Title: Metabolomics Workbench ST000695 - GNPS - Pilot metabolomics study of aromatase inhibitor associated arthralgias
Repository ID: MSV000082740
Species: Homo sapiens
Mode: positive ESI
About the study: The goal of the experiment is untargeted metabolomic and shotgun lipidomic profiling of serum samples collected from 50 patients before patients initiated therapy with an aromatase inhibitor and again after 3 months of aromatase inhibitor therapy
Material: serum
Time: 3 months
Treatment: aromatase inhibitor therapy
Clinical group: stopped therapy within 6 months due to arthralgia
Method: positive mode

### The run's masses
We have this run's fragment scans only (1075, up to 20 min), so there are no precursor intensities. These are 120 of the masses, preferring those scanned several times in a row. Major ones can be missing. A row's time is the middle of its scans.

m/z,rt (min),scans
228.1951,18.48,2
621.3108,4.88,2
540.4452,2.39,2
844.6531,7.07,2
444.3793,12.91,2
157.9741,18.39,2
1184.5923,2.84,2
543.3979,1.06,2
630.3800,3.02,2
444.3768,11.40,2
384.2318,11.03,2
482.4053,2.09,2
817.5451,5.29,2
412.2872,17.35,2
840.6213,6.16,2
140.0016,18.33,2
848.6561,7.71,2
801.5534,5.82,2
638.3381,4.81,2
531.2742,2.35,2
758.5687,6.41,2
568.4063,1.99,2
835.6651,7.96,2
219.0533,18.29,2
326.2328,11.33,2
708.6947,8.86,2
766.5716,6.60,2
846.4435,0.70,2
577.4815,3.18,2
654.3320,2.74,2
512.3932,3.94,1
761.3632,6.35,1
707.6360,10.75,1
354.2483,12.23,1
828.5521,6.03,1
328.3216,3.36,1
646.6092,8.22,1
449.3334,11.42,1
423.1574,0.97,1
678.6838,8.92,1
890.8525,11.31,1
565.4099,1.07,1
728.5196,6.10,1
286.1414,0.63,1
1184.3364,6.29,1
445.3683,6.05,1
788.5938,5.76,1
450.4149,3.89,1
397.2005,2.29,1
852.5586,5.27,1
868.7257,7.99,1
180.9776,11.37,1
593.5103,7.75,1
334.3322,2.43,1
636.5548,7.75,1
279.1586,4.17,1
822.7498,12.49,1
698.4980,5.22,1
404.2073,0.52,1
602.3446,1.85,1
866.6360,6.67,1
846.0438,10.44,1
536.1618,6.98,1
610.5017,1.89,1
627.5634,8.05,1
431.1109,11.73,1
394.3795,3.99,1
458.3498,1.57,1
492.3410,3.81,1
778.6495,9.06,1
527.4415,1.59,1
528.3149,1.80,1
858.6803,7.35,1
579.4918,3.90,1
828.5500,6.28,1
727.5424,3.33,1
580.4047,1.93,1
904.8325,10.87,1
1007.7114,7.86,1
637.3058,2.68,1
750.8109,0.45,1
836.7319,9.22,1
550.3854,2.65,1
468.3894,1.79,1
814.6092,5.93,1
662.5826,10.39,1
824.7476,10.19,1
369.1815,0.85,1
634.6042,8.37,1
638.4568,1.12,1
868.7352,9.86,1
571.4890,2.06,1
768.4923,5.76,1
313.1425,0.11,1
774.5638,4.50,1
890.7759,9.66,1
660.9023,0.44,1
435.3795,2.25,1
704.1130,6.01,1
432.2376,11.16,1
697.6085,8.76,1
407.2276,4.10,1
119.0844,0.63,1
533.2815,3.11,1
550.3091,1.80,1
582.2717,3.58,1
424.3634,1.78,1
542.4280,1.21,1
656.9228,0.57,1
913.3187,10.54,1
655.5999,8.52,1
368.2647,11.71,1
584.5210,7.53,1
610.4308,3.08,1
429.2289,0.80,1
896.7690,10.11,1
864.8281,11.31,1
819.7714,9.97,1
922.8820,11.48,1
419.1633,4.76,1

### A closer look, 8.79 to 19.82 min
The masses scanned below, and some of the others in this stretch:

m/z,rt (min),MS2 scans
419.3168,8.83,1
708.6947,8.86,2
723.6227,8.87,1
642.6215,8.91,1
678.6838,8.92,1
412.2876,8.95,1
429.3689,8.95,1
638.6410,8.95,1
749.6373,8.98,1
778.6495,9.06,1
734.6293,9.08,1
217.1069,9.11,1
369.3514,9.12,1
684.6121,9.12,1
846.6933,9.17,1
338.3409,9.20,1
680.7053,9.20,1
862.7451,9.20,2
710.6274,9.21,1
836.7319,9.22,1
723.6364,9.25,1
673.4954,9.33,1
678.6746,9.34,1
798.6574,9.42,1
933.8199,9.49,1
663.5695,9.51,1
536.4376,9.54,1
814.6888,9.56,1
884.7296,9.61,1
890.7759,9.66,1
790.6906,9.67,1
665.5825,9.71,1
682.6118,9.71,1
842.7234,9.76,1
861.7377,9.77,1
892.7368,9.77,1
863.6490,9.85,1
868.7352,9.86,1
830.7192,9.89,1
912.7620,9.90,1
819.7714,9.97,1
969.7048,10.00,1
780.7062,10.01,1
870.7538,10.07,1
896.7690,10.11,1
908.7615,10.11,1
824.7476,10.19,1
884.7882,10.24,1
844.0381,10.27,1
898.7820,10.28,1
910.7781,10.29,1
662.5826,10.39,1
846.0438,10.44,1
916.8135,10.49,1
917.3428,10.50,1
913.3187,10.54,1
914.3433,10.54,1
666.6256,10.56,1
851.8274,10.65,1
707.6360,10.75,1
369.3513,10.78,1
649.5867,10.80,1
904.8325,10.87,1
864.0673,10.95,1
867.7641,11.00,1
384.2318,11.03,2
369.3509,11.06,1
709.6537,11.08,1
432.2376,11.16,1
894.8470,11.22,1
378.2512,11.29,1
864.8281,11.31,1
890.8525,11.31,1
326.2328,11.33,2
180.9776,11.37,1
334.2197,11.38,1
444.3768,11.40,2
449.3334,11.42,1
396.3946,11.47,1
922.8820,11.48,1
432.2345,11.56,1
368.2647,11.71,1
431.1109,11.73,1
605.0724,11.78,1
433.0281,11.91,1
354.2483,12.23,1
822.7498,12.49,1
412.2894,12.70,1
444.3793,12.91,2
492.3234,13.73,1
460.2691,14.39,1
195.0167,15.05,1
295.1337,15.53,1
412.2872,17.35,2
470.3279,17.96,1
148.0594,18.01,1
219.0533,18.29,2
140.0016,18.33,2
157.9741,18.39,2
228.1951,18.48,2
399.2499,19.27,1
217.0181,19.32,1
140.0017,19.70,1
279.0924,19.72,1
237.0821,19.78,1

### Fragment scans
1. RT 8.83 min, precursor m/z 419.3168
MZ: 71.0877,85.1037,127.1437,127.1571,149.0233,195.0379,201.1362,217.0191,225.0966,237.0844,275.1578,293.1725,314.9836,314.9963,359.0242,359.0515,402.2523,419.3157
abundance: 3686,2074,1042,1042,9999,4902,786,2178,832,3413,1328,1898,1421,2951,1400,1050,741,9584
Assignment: Best ion formula, uncertain: C26H43O4+.

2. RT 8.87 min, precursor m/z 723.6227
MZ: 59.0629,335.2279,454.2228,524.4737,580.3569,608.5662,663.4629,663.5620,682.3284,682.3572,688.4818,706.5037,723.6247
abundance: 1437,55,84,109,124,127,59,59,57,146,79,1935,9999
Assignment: Best ion formula, uncertain: C43H83N2O6+. This ion alone may not settle the call.

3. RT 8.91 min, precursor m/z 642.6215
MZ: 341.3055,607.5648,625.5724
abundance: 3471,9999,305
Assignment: Reads as inorganic or metal-containing ion.

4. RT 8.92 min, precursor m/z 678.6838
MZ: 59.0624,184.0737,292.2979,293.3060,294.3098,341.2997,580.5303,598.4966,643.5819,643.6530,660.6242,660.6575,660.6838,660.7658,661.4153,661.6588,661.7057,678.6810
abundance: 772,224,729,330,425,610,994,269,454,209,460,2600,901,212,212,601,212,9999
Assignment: Reads as inorganic or metal-containing ion. A better scan would help confirm this.

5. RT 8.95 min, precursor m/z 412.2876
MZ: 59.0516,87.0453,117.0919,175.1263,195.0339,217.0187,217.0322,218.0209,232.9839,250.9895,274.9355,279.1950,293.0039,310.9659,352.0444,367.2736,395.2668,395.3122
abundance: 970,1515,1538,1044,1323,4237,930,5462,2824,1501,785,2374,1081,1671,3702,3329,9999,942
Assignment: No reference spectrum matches. Formula: undetermined. Small ions: 117.0919 C6H13O2+, 87.0453 C4H7O2+.

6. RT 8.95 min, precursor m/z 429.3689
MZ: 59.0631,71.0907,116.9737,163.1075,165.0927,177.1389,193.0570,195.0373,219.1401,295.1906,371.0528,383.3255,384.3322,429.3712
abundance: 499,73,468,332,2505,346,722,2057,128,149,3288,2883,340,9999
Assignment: Best ion formula, uncertain: C29H49O2+. A better scan would help confirm this.

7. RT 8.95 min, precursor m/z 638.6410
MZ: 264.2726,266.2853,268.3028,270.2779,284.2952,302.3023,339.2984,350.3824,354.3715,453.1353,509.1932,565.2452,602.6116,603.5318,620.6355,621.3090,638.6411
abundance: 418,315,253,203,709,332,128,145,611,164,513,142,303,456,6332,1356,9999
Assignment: Likely the lipid Cer 41:0;O2 (C41H83NO3, [M+H]+). A better scan would help confirm this.
Peak assignments:
  266.2853: C18H36N+
  284.2952: C18H38NO+
  354.3715: C23H48NO+
  620.6355: C41H82NO2+ (H2O lost)
  638.6411: precursor

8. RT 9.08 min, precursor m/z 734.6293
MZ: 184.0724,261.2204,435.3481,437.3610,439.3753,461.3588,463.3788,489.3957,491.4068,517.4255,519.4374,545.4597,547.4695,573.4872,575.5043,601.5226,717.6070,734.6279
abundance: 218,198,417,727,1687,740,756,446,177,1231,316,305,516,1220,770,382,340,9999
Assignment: Composition C45H84NO6+; not identified further.
Peak assignments:
  261.2204: C18H29O+
  435.3481: C27H47O4+
  437.3610: C27H49O4+
  463.3788: C29H51O4+
  489.3957: C31H53O4+
  491.4068: C31H55O4+
  517.4255: C33H57O4+
  545.4597: C35H61O4+
  547.4695: C35H63O4+
  573.4872: C37H65O4+
  575.5043: C37H67O4+
  717.6070: C45H81O6+ (NH3 lost)
  734.6279: precursor

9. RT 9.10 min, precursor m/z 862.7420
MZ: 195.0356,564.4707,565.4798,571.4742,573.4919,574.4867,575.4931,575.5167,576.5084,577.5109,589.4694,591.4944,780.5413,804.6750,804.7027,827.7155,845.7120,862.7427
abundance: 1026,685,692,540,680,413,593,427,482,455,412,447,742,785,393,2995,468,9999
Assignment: Best ion formula, uncertain: C53H98NO7+. The selected precursor is its M+2 isotope peak.

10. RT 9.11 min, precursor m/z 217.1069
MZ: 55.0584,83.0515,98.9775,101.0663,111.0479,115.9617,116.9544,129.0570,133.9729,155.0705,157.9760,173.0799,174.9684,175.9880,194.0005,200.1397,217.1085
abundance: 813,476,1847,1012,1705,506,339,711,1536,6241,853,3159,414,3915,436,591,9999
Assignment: Best ion formula, uncertain: C10H17O5+. This ion alone may not settle the call.

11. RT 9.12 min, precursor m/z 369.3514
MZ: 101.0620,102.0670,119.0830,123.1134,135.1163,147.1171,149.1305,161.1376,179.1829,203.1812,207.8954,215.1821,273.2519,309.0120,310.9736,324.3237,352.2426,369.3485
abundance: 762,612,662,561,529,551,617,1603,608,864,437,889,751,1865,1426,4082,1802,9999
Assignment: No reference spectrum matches. Formula: undetermined. Small ions: 147.1171 C11H15+.

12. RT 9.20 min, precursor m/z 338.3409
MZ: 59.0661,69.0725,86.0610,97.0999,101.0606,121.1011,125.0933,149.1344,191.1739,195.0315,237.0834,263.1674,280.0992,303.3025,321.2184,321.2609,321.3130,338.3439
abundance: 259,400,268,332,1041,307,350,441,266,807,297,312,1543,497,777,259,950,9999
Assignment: Best ion formula, uncertain: C22H44NO+.

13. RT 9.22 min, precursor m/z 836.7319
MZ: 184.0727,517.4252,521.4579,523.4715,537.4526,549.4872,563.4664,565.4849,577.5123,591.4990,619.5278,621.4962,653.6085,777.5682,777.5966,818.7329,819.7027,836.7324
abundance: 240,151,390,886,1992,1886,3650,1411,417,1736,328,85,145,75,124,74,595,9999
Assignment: C51H98NO7+; most likely C51H94O7 as [M+NH4]+. No structure assigned.
Peak assignments:
  521.4579: C33H61O4+
  523.4715: C33H63O4+
  537.4526: C33H61O5+
  549.4872: C35H65O4+
  563.4664: C35H63O5+
  565.4849: C35H65O5+
  591.4990: C37H67O5+
  619.5278: C39H71O5+
  819.7027: C51H95O7+ (NH3 lost)
  836.7324: precursor

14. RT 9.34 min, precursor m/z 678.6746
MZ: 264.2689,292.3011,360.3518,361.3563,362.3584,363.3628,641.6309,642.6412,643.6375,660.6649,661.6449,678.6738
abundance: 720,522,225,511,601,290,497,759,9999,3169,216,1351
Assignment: Tentatively the lipid Cer 44:1;O2 (C44H87NO3, [M+H]+).
Peak assignments:
  264.2689: C18H34N+
  292.3011: C20H38N+
  643.6375: C44H83O2+ (H2O + NH3 lost)
  660.6649: C44H86NO2+ (H2O lost)
  678.6738: precursor

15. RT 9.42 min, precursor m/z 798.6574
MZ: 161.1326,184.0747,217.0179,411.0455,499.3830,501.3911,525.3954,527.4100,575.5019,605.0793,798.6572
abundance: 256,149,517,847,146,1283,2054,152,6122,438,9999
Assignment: Best ion formula, uncertain: C50H88NO6+.
Peak assignments:
  161.1326: C12H17+
  501.3911: C32H53O4+
  525.3954: C34H53O4+
  575.5019: C37H67O4+
  798.6572: precursor

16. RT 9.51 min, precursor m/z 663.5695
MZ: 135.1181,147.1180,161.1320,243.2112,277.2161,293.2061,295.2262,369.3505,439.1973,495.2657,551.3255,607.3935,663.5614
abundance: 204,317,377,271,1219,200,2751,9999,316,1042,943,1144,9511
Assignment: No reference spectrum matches. Formula candidates: C45H75O3+, score 0.47.

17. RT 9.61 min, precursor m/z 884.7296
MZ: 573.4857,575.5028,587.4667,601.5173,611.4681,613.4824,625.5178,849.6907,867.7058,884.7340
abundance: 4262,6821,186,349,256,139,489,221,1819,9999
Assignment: Best ion formula, uncertain: C55H98NO7+.
Peak assignments:
  573.4857: C37H65O4+
  575.5028: C37H67O4+
  601.5173: C39H69O4+
  625.5178: C41H69O4+
  867.7058: C55H95O7+ (NH3 lost)
  884.7340: precursor

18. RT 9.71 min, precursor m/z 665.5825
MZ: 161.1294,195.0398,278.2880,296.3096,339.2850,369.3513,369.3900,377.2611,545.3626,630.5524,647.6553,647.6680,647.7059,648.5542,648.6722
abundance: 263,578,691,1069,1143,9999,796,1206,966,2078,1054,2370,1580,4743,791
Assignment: Best ion formula, uncertain: C45H77O3+. A better scan would help confirm this.

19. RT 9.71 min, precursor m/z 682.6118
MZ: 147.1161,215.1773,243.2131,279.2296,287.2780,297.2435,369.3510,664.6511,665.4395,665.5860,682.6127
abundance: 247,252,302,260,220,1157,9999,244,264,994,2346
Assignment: [M+NH4]+ of CE 18:2;O, C45H76O3.
Peak assignments:
  297.2435: C18H33O3+
  369.3510: C27H45+
  665.5860: C45H77O3+ (NH3 lost)
  682.6127: precursor

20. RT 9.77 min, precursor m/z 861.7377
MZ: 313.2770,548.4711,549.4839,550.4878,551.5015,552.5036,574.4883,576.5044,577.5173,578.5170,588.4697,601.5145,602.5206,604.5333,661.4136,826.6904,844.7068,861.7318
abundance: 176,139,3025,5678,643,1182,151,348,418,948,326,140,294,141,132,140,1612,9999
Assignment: Composition C53H98NO7+; not identified further. The selected precursor is its M+1 isotope peak.

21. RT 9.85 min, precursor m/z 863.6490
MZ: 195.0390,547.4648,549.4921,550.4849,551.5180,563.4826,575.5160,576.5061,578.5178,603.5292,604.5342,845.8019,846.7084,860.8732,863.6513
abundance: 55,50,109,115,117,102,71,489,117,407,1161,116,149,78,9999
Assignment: Best ion formula, uncertain: C53H92KO6+.
Peak assignments:
  547.4648: C37H64K+
  549.4921: C35H65O4+
  551.5180: C39H67O+
  576.5061: C39H69K+•
  578.5178: C39H71K+•
  603.5292: C41H72K+
  604.5342: C41H73K+•
  863.6513: precursor

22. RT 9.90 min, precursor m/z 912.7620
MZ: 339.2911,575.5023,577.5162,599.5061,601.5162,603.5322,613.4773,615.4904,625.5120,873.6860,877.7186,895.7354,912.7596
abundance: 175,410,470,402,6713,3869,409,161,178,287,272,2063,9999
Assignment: Best ion formula, uncertain: C57H102NO7+.
Peak assignments:
  575.5023: C37H67O4+
  577.5162: C37H69O4+
  599.5061: C39H67O4+
  601.5162: C39H69O4+
  603.5322: C39H71O4+
  895.7354: C57H99O7+ (NH3 lost)
  912.7596: precursor

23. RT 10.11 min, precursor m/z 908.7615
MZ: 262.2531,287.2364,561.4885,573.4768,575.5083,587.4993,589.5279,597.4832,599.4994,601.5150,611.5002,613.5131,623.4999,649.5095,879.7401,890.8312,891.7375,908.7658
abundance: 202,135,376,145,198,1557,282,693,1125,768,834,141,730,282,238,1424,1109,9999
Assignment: Composition C58H102NO6+; not identified further.

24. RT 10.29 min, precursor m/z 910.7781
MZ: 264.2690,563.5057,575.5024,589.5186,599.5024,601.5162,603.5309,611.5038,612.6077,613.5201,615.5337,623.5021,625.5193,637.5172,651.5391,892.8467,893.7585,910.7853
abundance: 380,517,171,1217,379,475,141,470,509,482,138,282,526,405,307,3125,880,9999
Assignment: Composition C58H104NO6+; not identified further.
Peak assignments:
  264.2690: C18H34N+
  563.5057: C36H67O4+
  575.5024: C37H67O4+
  589.5186: C38H69O4+
  599.5024: C39H67O4+
  601.5162: C39H69O4+
  611.5038: C40H67O4+
  612.6077: C42H78NO+
  613.5201: C40H69O4+
  615.5337: C40H71O4+
  623.5021: C41H67O4+
  625.5193: C41H69O4+
  637.5172: C42H69O4+
  651.5391: C43H71O4+
  893.7585: C58H101O6+ (NH3 lost)
  910.7853: precursor

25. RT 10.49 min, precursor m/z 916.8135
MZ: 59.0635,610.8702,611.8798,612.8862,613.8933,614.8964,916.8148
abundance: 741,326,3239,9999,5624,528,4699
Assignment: Best ion formula, uncertain: C58H108NO6+. The selected precursor is its M+2 isotope peak.

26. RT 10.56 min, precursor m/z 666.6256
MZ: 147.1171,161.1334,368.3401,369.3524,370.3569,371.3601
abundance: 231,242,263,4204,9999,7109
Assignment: Best ion formula, uncertain: C46H81O2+. The selected precursor is its M+1 isotope peak.

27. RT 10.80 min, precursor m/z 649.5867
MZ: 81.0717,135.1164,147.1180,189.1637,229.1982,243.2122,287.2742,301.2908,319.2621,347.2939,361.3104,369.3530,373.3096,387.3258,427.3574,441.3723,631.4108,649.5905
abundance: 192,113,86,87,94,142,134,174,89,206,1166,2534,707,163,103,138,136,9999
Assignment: Tentatively the lipid CE 18:2 (C45H76O2, [M+H]+).
Peak assignments:
  135.1164: C10H15+
  243.2122: C18H27+
  287.2742: C21H35+
  301.2908: C22H37+
  347.2939: C23H39O2+
  361.3104: C24H41O2+
  369.3530: C27H45+
  373.3096: C25H41O2+
  387.3258: C26H43O2+
  427.3574: C29H47O2+
  441.3723: C30H49O2+
  649.5905: precursor

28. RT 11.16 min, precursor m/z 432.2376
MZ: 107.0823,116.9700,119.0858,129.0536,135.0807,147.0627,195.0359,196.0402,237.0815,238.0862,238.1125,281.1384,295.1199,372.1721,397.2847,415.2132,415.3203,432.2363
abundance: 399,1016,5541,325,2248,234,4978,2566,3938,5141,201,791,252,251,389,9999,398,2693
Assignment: Best ion formula, uncertain: C24H34NO6+. This spectrum alone may not be enough to confirm it.
Peak assignments:
  119.0858: C9H11+
  135.0807: C9H11O+
  281.1384: C15H21O5+
  415.2132: C24H31O6+ (NH3 lost)
  432.2363: precursor

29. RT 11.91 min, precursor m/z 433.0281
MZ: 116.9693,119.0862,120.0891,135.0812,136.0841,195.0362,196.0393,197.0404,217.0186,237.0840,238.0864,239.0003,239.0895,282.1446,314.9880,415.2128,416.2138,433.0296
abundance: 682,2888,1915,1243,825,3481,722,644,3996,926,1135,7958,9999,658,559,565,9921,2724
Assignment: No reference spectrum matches. Formula: undetermined. Small ions: 135.0812 C9H11O+, 119.0862 C9H11+.

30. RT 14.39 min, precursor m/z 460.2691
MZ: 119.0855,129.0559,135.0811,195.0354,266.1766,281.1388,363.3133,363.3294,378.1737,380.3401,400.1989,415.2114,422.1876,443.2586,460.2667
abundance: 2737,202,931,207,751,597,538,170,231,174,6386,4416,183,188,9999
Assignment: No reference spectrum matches. Formula: undetermined. Neutral losses: C2H7N to 415.2114. Small ions: 135.0811 C9H11O+, 119.0855 C9H11+.

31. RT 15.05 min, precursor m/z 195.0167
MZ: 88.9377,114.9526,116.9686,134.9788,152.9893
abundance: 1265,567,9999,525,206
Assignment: Reads as inorganic or metal-containing ion.

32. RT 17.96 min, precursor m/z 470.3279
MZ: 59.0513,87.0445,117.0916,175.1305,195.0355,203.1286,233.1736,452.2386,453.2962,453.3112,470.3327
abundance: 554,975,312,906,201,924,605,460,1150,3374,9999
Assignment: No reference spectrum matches. Formula: undetermined. Small ions: 117.0916 C6H13O2+, 87.0445 C4H7O2+.

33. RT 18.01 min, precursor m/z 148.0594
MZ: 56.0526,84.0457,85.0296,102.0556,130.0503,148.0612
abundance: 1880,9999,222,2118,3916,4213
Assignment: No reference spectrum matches. Formula: undetermined. Neutral losses: H2O to 130.0503. Small ions: 130.0503 C5H8NO3+, 102.0556 C4H8NO2+.

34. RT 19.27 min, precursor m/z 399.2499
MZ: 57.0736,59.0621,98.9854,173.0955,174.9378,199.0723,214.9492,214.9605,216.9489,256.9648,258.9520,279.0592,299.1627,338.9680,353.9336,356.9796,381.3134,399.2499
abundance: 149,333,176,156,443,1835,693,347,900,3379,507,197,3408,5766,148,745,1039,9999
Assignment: Best ion formula, uncertain: C18H40O7P+.

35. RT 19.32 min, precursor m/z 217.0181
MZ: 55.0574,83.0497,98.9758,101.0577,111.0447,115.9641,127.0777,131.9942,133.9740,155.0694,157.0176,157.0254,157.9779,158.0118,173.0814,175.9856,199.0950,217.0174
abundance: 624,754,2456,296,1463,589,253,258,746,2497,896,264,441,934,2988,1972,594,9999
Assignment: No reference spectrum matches. Formula: undetermined. Small ions: 111.0447 C6H7O2+, 83.0497 C5H7O+.

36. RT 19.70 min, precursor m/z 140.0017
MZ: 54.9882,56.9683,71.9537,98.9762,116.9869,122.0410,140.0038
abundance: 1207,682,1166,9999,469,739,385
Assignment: Reads as inorganic or metal-containing ion.

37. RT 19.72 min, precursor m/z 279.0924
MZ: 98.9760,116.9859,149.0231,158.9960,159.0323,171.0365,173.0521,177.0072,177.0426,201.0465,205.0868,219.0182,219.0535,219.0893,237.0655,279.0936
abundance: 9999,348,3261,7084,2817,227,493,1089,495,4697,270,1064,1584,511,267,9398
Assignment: Composition C18H16OP+; not identified further. Much of the strong signal is not assigned to this ion.

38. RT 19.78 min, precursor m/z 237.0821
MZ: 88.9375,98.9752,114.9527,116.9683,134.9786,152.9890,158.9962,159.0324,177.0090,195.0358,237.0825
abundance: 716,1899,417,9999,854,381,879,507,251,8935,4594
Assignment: Reads as inorganic or metal-containing ion.

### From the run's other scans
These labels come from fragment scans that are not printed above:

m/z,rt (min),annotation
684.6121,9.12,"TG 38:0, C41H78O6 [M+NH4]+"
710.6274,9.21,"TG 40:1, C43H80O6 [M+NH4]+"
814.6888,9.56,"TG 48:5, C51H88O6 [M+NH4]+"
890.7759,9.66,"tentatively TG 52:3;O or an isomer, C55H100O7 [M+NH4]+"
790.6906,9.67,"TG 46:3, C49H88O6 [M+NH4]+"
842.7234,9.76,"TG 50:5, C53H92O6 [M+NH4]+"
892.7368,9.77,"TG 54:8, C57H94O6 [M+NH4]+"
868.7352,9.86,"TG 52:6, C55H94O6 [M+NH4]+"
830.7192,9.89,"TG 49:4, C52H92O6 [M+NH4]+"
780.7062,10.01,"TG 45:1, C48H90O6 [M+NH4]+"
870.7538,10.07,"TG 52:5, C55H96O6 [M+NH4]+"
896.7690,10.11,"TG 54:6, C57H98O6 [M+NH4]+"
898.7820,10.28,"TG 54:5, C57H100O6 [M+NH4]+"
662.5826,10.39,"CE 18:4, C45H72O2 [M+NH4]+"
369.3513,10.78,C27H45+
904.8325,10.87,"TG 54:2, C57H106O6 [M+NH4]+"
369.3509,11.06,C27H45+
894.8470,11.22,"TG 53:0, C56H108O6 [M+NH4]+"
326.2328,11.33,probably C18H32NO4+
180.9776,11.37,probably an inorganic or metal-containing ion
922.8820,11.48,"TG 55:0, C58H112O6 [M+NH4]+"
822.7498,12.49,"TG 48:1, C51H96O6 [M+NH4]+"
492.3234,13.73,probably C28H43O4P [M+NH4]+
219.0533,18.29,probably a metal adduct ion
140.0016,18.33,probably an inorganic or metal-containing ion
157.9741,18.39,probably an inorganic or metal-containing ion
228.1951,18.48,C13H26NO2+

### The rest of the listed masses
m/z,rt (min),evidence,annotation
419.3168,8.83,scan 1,tentatively C26H43O4+
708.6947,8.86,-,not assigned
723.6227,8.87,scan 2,tentatively C43H83N2O6+
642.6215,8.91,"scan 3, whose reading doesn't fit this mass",not assigned
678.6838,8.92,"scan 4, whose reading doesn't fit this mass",not assigned
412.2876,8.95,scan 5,not assigned
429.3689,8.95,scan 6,tentatively C29H49O2+
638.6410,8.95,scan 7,"likely Cer 41:0;O2, C41H83NO3 [M+H]+"
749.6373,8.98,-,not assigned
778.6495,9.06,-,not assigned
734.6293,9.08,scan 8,C45H84NO6+
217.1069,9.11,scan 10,tentatively C10H17O5+
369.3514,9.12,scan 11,not assigned
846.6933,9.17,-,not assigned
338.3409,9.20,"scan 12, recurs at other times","tentatively C22H44NO+ (perhaps background, or a peak's tail)"
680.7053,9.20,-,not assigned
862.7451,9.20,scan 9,perhaps an isotope peak of C53H98NO7+
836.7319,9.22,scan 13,probably C51H94O7 [M+NH4]+
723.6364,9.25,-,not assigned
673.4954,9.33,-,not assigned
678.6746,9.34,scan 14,"tentatively Cer 44:1;O2, C44H87NO3 [M+H]+"
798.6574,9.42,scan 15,tentatively C50H88NO6+
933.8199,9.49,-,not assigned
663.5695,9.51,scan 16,not assigned
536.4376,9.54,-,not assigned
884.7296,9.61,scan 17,tentatively C55H98NO7+
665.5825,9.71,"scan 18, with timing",probably [M+H]+ of the molecule that gives 682.6118 (CE 18:2;O)
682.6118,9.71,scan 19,"CE 18:2;O, C45H76O3 [M+NH4]+"
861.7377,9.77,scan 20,perhaps an isotope peak of C53H98NO7+
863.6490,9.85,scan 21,tentatively C53H92KO6+
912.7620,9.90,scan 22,tentatively C57H102NO7+
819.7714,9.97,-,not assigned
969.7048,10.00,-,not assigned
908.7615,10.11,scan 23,probably C58H102NO6+
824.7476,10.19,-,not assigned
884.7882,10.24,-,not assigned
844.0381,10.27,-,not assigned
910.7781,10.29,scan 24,C58H104NO6+
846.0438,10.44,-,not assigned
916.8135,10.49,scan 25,perhaps an isotope peak of C58H108NO6+
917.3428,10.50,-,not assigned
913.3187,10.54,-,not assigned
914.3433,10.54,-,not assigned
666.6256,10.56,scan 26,perhaps an isotope peak of C46H81O2+
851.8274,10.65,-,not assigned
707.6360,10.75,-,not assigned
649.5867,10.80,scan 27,"tentatively CE 18:2, C45H76O2 [M+H]+"
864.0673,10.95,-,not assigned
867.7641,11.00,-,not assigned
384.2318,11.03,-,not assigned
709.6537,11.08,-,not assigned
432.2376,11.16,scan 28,tentatively C24H34NO6+
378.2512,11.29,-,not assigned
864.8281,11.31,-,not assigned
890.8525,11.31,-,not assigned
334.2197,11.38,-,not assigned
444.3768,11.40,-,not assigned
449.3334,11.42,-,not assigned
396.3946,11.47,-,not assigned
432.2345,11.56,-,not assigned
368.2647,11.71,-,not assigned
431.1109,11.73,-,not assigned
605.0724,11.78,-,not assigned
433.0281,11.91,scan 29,not assigned
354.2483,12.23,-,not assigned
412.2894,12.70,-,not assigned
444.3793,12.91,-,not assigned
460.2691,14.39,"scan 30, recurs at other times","not assigned (perhaps background, or a peak's tail)"
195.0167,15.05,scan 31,probably an inorganic or metal-containing ion
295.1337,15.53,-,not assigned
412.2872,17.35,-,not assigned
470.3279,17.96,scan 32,not assigned
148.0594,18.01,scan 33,not assigned
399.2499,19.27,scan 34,tentatively C18H40O7P+
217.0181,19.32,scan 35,not assigned
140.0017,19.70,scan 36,probably an inorganic or metal-containing ion
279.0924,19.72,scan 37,probably C18H16OP+ (the spectrum may be mixed)
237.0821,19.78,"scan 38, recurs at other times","probably an inorganic or metal-containing ion (perhaps background, or a peak's tail)"

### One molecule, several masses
- At 9.71 min, 2 masses probably come from one molecule, CE 18:2;O (C45H76O3): 682.6118 [M+NH4]+ and 665.5825 [M+H]+.